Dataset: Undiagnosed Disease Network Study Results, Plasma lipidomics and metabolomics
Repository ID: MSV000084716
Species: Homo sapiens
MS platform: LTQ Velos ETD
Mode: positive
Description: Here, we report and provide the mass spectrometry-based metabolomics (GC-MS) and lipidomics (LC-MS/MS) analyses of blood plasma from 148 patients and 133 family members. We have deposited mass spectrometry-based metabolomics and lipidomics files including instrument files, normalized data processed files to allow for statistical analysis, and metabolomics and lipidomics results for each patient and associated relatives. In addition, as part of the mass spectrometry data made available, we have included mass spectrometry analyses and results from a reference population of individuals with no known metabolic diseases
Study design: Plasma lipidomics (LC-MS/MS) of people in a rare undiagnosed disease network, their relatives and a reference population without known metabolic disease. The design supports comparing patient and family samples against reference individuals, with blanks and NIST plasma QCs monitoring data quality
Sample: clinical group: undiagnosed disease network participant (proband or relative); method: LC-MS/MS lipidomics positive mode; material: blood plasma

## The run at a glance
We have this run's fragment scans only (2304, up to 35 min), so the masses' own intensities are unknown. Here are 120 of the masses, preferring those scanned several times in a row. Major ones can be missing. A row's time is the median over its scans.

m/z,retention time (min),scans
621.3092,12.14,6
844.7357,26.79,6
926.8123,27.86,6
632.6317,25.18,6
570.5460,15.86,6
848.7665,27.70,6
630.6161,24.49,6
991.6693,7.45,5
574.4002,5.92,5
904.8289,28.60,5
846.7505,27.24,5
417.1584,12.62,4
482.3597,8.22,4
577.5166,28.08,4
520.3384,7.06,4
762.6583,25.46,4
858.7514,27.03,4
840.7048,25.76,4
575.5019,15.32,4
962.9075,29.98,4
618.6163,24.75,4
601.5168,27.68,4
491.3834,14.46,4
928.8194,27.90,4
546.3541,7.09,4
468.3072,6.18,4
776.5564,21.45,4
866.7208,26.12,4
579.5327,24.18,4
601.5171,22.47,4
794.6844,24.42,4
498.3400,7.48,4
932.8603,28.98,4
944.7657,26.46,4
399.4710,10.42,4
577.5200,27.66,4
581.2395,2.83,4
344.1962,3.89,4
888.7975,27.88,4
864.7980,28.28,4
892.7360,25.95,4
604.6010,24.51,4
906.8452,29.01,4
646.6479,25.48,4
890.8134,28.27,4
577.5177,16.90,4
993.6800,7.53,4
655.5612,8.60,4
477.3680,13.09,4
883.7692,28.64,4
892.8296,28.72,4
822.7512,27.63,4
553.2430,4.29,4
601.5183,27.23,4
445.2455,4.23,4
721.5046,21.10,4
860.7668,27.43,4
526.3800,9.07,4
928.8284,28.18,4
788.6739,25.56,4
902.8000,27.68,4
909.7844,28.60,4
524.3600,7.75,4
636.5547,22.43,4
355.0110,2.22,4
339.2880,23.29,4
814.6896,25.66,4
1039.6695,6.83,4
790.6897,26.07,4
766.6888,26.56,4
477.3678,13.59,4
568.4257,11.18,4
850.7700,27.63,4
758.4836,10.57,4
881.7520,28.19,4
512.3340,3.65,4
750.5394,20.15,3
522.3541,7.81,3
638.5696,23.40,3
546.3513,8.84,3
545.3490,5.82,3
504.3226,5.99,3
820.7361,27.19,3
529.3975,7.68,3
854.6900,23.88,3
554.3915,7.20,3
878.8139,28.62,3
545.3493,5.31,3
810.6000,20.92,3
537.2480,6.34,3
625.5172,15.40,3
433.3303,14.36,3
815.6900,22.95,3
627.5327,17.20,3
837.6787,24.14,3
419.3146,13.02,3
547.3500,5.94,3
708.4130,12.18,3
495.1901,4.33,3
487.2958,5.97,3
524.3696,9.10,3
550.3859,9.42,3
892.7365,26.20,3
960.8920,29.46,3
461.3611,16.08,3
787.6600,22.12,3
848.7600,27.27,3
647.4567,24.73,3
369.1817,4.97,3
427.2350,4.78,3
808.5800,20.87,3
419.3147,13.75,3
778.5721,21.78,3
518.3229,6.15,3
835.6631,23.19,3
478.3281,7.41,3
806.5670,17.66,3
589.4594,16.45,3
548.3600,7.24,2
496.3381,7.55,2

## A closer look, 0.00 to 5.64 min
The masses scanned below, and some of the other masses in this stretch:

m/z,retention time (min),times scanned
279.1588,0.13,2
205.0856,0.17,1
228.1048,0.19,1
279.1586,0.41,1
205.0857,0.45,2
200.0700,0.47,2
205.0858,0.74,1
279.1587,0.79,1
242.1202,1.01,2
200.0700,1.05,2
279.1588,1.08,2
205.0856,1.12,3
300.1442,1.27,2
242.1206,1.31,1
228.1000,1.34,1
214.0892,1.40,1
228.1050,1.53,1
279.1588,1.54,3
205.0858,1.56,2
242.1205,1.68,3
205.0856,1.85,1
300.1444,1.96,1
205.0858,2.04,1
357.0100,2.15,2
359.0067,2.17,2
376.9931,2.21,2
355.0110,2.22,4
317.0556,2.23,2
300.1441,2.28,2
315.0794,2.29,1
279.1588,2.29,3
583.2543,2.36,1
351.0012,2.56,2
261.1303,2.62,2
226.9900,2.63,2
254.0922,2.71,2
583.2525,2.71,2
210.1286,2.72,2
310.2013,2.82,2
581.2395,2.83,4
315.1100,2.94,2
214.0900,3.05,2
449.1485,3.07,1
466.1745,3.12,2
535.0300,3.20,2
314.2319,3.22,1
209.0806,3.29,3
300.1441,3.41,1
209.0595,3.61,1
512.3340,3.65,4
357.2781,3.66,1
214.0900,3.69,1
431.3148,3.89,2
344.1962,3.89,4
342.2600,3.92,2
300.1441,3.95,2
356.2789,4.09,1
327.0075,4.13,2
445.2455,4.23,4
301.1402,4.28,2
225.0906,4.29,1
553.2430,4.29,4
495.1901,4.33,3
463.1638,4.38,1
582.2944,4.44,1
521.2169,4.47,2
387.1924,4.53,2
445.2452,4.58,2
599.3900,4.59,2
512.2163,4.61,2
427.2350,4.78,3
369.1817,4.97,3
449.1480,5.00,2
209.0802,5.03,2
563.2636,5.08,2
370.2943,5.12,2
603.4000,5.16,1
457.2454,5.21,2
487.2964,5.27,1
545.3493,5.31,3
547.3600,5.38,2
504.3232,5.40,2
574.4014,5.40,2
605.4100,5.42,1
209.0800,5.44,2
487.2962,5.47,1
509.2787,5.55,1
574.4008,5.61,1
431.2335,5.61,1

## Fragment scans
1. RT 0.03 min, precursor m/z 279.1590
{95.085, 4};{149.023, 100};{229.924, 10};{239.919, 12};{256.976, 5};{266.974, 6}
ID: Ion C16H23O4+, likely [M+H]+ of C16H22O4; structure open. A better scan would help confirm this.
Fragment ions:
  95.085 C7H11+
  149.023 C8H5O3+
Chance of each structure for C16H22O4 [M+H]+:
  0.29 Dibutyl phthalate, CCCCOC(=O)c1ccccc1C(=O)OCCCC
  0.09 Diisobutyl phthalate, CC(C)COC(=O)c1ccccc1C(=O)OCC(C)C
  0.06 MEHP, CCCCC(CC)COC(=O)c1ccccc1C(=O)O
  0.04 Octyl hydrogen phthalate, CCCCCCCCOC(=O)c1ccccc1C(=O)O
  0.52 other

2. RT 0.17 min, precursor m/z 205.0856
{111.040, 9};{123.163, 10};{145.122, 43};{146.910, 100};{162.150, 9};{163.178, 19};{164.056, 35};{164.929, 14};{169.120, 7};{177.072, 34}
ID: Reads as inorganic or metal-containing ion. A better scan would help confirm this.

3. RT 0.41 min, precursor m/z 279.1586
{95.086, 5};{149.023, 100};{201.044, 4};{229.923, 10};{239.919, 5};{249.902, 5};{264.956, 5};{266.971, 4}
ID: The ion is C16H23O4+. A better scan would help confirm this.
Fragment ions:
  95.086 C7H11+
  149.023 C8H5O3+
Chance of each structure for C16H22O4 [M+H]+:
  0.23 Diisobutyl phthalate, CC(C)COC(=O)c1ccccc1C(=O)OCC(C)C
  0.05 Octyl hydrogen phthalate, CCCCCCCCOC(=O)c1ccccc1C(=O)O
  0.05 Dibutyl phthalate, CCCCOC(=O)c1ccccc1C(=O)OCCCC
  0.67 other

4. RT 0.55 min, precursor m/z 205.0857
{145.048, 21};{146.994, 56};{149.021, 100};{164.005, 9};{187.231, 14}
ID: Best ion formula, uncertain: C12H13O3+. A better scan would help confirm this. Much of the strong signal is not assigned to this ion.

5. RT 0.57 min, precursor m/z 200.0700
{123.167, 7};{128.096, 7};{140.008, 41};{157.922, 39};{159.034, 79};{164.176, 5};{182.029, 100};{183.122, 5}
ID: Best ion formula, uncertain: C12H10NO2+. A better scan would help confirm this. Much of the strong signal is not assigned to this ion.

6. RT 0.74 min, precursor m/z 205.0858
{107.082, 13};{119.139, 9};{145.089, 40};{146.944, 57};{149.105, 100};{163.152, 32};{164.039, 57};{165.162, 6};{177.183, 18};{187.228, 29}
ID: Best ion formula, uncertain: C12H13O3+. A better scan would help confirm this. Much of the strong signal is not assigned to this ion.

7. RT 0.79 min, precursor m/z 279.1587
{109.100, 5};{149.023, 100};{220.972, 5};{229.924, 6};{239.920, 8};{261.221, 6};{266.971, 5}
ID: Ion C16H23O4+, likely [M+H]+ of C16H22O4; structure open. Likely class: Benzene and substituted derivatives. A better scan would help confirm this.
Fragment ions:
  109.100 C8H13+
  149.023 C8H5O3+
Chance of each structure for C16H22O4 [M+H]+:
  0.07 Diisobutyl phthalate, CC(C)COC(=O)c1ccccc1C(=O)OCC(C)C
  0.05 Octyl hydrogen phthalate, CCCCCCCCOC(=O)c1ccccc1C(=O)O
  0.05 Dibutyl phthalate, CCCCOC(=O)c1ccccc1C(=O)OCCCC
  0.83 other

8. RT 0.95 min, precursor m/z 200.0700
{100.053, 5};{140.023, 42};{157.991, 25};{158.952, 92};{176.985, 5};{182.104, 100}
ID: Best ion formula, uncertain: C12H10NO2+. A better scan would help confirm this. Much of the strong signal is not assigned to this ion.

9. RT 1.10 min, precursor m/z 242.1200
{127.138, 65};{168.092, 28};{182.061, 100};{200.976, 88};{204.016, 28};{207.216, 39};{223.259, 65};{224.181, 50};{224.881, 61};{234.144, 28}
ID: Best ion formula, uncertain: C12H20NO2S+. A better scan would help confirm this. Much of the strong signal is not assigned to this ion.

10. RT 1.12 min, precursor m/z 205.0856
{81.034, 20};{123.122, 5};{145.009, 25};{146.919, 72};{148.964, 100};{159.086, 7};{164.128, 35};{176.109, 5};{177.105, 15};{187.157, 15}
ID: Best ion formula, uncertain: C12H13O3+. A better scan would help confirm this. Much of the strong signal is not assigned to this ion.

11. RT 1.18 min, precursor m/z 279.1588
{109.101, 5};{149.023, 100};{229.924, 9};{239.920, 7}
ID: Ion C16H23O4+, likely [M+H]+ of C16H22O4; structure open.
Fragment ions:
  109.101 C8H13+
  149.023 C8H5O3+

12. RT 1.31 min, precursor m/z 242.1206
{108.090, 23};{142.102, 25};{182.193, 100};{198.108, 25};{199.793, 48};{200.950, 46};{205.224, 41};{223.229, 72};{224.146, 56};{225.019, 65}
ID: Best ion formula, uncertain: C12H20NO2S+. A better scan would help confirm this. Much of the strong signal is not assigned to this ion.

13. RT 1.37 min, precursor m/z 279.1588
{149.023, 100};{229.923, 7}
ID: Ion C16H23O4+, likely [M+H]+ of C16H22O4; structure open. Likely class: Benzene and substituted derivatives. A better scan would help confirm this.
Fragment ions:
  149.023 C8H5O3+
Chance of each structure for C16H22O4 [M+H]+:
  0.22 Dibutyl phthalate, CCCCOC(=O)c1ccccc1C(=O)OCCCC
  0.07 Diisobutyl phthalate, CC(C)COC(=O)c1ccccc1C(=O)OCC(C)C
  0.05 Octyl hydrogen phthalate, CCCCCCCCOC(=O)c1ccccc1C(=O)O
  0.66 other

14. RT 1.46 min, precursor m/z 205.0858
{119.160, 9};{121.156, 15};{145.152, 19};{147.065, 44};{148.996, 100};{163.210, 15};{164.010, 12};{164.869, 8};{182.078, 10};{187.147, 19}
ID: Best ion formula, uncertain: C12H13O3+. A better scan would help confirm this. Much of the strong signal is not assigned to this ion.

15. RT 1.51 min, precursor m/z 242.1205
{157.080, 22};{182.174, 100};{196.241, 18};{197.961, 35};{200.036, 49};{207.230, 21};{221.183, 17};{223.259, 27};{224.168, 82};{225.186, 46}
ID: Best ion formula, uncertain: C12H20NO2S+. A better scan would help confirm this. Much of the strong signal is not assigned to this ion.

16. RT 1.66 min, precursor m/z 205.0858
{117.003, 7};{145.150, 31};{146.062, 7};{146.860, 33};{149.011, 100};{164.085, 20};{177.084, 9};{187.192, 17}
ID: Reads as inorganic or metal-containing ion. A better scan would help confirm this.

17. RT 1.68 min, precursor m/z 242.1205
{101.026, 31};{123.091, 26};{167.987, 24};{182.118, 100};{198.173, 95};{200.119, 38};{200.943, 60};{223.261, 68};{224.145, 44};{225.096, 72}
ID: No annotation.

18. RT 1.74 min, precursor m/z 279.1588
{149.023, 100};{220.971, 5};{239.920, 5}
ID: Ion C16H23O4+, likely [M+H]+ of C16H22O4; structure open. Likely class: Benzene and substituted derivatives.
Fragment ions:
  149.023 C8H5O3+

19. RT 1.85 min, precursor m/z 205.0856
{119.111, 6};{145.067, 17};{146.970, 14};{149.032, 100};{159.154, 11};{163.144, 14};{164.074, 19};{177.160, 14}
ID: Best ion formula, uncertain: C12H13O3+. A better scan would help confirm this. Much of the strong signal is not assigned to this ion.

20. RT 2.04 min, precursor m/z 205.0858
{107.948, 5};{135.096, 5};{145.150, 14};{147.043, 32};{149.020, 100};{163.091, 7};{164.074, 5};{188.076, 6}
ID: Best ion formula, uncertain: C12H13O3+. A better scan would help confirm this. Much of the strong signal is not assigned to this ion.

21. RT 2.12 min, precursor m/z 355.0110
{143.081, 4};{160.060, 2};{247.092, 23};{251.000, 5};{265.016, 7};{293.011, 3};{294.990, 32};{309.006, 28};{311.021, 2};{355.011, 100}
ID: Losses from the precursor: CH2O2 to 309.006, C2H4O2 to 294.990. Small ions: 143.081 C6H11N2O2+.

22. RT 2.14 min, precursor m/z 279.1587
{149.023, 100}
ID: Ion C16H23O4+, likely [M+H]+ of C16H22O4; structure open. Likely class: Benzene and substituted derivatives.
Fragment ions:
  149.023 C8H5O3+
Chance of each structure for C16H22O4 [M+H]+:
  0.27 Dibutyl phthalate, CCCCOC(=O)c1ccccc1C(=O)OCCCC
  0.07 Diisobutyl phthalate, CC(C)COC(=O)c1ccccc1C(=O)OCC(C)C
  0.06 Octyl hydrogen phthalate, CCCCCCCCOC(=O)c1ccccc1C(=O)O
  0.60 other

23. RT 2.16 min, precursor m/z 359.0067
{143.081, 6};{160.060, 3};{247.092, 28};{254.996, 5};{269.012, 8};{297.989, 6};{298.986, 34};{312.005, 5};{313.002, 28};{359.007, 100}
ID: Losses from the precursor: CH2O2 to 313.002, C2H4O2 to 298.986. Small ions: 143.081 C6H11N2O2+.

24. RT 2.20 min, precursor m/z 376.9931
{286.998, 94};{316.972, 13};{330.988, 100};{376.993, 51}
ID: Losses from the precursor: CH2O2 to 330.988, C2H4O2 to 316.972. Tentative formulas, best first: C13H11Cl2N2O7+, score 0.53; C14H10NaO9S+, score 0.16. Top candidate: [M+H]+ of C13H10Cl2N2O7. Under C13H11Cl2N2O7+: fragment formulas: 330.988 C12H9Cl2N2O5+, 316.972 C11H7Cl2N2O5+, 286.998 C11H9Cl2N2O3+.

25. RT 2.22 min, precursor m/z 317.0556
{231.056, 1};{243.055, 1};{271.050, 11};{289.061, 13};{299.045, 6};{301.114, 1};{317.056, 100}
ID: Losses from the precursor: H2O to 299.045, CO to 289.061, CH2O2 to 271.050. Tentative formulas, best first: C13H14N2NaO4S+, score 0.53. Top candidate: [M+Na]+ of C13H14N2O4S. Under C13H14N2NaO4S+: fragment formulas: 299.045 C13H12N2NaO3S+, 289.061 C12H14N2NaO3S+, 271.050 C12H12N2NaO2S+, 243.055 C11H12N2NaOS+, 231.056 C10H12N2NaOS+.

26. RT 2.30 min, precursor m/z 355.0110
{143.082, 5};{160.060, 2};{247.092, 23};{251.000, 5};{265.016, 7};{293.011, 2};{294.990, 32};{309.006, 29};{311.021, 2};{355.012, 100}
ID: Losses from the precursor: CH2O2 to 309.006, C2H4O2 to 294.990. Small ions: 143.082 C6H11N2O2+.

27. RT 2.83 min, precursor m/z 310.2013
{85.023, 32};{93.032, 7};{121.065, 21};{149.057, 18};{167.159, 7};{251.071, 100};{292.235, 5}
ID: Best ion formula, uncertain: C17H28NO4+. A better scan would help confirm this. Much of the strong signal is not assigned to this ion.

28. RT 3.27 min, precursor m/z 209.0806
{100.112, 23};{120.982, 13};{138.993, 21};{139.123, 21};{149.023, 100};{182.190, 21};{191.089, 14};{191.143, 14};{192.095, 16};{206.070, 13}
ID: Best ion formula, uncertain: C11H13O4+.

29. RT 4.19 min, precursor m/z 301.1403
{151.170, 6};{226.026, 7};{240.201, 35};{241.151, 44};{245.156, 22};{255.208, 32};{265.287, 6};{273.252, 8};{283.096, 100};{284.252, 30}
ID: The ion is C16H22NaO4+. This ion alone may not settle the call.

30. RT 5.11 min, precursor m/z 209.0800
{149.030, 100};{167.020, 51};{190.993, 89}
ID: Best ion formula, uncertain: C11H13O4+. Much of the strong signal is not assigned to this ion.

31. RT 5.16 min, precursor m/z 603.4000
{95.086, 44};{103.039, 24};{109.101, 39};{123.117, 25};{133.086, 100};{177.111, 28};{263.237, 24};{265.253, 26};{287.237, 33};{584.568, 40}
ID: Small ions: 133.086 C6H13O3+, 123.117 C9H15+, 109.101 C8H13+, 103.039 C4H7O3+, 95.086 C7H11+. Commonly read as 133.086 (polyethylene glycol unit), though other structures fit.

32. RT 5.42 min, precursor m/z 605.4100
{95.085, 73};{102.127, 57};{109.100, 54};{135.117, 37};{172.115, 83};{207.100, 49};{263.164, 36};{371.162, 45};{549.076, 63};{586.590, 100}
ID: Small ions: 135.117 C10H15+, 109.100 C8H13+, 102.127 C6H16N+, 95.085 C7H11+.

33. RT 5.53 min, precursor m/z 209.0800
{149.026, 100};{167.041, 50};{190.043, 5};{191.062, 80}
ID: The ion is C11H13O4+. A better scan would help confirm this. Much of the strong signal is not assigned to this ion.

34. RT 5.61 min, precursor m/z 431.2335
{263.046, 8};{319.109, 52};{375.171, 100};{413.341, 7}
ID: Losses from the precursor: C4H8 to 375.171. Tentative formulas, best first: C25H36O4P+, score 0.23.

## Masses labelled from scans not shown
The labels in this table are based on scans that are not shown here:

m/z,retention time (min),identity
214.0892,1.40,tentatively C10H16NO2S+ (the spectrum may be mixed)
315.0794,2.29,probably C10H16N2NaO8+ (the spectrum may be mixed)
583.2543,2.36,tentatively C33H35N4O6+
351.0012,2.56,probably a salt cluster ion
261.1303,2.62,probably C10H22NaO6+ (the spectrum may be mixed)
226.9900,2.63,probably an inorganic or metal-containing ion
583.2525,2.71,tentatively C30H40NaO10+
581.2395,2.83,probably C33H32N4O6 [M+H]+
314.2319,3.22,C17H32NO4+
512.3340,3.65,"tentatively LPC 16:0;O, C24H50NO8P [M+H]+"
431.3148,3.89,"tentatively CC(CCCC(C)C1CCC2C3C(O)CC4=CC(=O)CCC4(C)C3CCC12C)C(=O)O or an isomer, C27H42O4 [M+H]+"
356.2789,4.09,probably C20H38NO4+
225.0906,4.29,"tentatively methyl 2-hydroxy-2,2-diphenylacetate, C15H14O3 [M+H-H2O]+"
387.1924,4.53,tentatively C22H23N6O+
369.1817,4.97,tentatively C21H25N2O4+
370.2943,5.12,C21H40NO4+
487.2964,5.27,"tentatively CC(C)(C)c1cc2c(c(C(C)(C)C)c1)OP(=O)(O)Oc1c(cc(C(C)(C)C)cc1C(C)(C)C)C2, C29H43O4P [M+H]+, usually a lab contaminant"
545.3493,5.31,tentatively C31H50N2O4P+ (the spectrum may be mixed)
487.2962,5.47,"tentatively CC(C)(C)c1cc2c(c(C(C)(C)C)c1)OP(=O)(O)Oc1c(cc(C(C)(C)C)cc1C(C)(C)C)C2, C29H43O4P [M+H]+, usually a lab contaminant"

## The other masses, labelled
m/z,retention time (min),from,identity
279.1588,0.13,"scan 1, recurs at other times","probably C16H22O4 [M+H]+ (perhaps background, or a peak's tail)"
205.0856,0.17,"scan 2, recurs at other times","probably an inorganic or metal-containing ion (perhaps background, or a peak's tail)"
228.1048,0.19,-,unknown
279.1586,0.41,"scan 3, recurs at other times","probably C16H23O4+ (perhaps background, or a peak's tail)"
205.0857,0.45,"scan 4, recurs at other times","tentatively C12H13O3+ (the spectrum may be mixed) (perhaps background, or a peak's tail)"
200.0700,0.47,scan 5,tentatively C12H10NO2+ (the spectrum may be mixed)
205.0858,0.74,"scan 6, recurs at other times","tentatively C12H13O3+ (the spectrum may be mixed) (perhaps background, or a peak's tail)"
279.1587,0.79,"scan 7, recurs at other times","probably C16H22O4 [M+H]+ (perhaps background, or a peak's tail)"
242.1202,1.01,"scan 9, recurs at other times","tentatively C12H20NO2S+ (the spectrum may be mixed) (perhaps background, or a peak's tail)"
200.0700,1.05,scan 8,tentatively C12H10NO2+ (the spectrum may be mixed)
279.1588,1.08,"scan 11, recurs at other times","probably C16H22O4 [M+H]+ (perhaps background, or a peak's tail)"
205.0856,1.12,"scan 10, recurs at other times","tentatively C12H13O3+ (the spectrum may be mixed) (perhaps background, or a peak's tail)"
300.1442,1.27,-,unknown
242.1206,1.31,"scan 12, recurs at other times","tentatively C12H20NO2S+ (the spectrum may be mixed) (perhaps background, or a peak's tail)"
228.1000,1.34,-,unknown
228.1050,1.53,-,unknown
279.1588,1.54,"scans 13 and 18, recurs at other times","probably C16H22O4 [M+H]+ (perhaps background, or a peak's tail)"
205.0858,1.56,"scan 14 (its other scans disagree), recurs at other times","tentatively C12H13O3+ (the spectrum may be mixed) (perhaps background, or a peak's tail)"
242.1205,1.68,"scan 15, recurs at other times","tentatively C12H20NO2S+ (the spectrum may be mixed) (perhaps background, or a peak's tail)"
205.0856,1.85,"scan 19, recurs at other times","tentatively C12H13O3+ (the spectrum may be mixed) (perhaps background, or a peak's tail)"
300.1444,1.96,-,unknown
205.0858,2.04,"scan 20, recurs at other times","tentatively C12H13O3+ (the spectrum may be mixed) (perhaps background, or a peak's tail)"
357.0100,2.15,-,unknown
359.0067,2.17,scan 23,unknown
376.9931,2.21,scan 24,unknown
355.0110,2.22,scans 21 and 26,unknown
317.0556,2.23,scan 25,unknown
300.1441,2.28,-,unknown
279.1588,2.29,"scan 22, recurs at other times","probably C16H22O4 [M+H]+ (perhaps background, or a peak's tail)"
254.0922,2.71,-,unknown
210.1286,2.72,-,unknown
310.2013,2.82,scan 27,tentatively C17H28NO4+ (the spectrum may be mixed)
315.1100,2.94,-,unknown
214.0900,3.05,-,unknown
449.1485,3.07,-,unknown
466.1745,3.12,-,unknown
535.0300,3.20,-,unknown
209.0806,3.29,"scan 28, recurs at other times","tentatively C11H13O4+ (perhaps background, or a peak's tail)"
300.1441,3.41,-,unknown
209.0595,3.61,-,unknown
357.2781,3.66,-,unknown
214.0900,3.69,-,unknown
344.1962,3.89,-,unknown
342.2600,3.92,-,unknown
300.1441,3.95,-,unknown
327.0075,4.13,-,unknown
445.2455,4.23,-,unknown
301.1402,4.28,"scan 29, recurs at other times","probably C16H22NaO4+ (perhaps background, or a peak's tail)"
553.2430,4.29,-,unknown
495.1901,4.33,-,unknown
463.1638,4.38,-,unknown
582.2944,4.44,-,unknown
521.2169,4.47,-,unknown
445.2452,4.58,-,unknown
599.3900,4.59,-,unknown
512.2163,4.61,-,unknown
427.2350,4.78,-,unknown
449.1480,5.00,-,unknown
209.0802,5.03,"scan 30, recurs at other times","tentatively C11H13O4+ (the spectrum may be mixed) (perhaps background, or a peak's tail)"
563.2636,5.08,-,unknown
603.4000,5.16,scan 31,unknown
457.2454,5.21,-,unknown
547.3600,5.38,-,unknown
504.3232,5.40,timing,"probably [M+NH4]+ of the molecule that gives 487.2962 (C29H43O4P), usually a lab contaminant"
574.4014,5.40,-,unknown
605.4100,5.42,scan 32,unknown
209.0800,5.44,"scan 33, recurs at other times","probably C11H13O4+ (the spectrum may be mixed) (perhaps background, or a peak's tail)"
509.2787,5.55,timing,"probably [M+Na]+ of the molecule that gives 487.2962 (C29H43O4P), usually a lab contaminant"
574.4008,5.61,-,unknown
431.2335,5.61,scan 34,unknown

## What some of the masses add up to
- At 5.47 min, 3 masses probably come from one molecule, tentatively CC(C)(C)c1cc2c(c(C(C)(C)C)c1)OP(=O)(O)Oc1c(cc(C(C)(C)C)cc1C(C)(C)C)C2 (C29H43O4P), usually a lab contaminant: 487.2962 [M+H]+, 509.2787 [M+Na]+ and 504.3232 [M+NH4]+.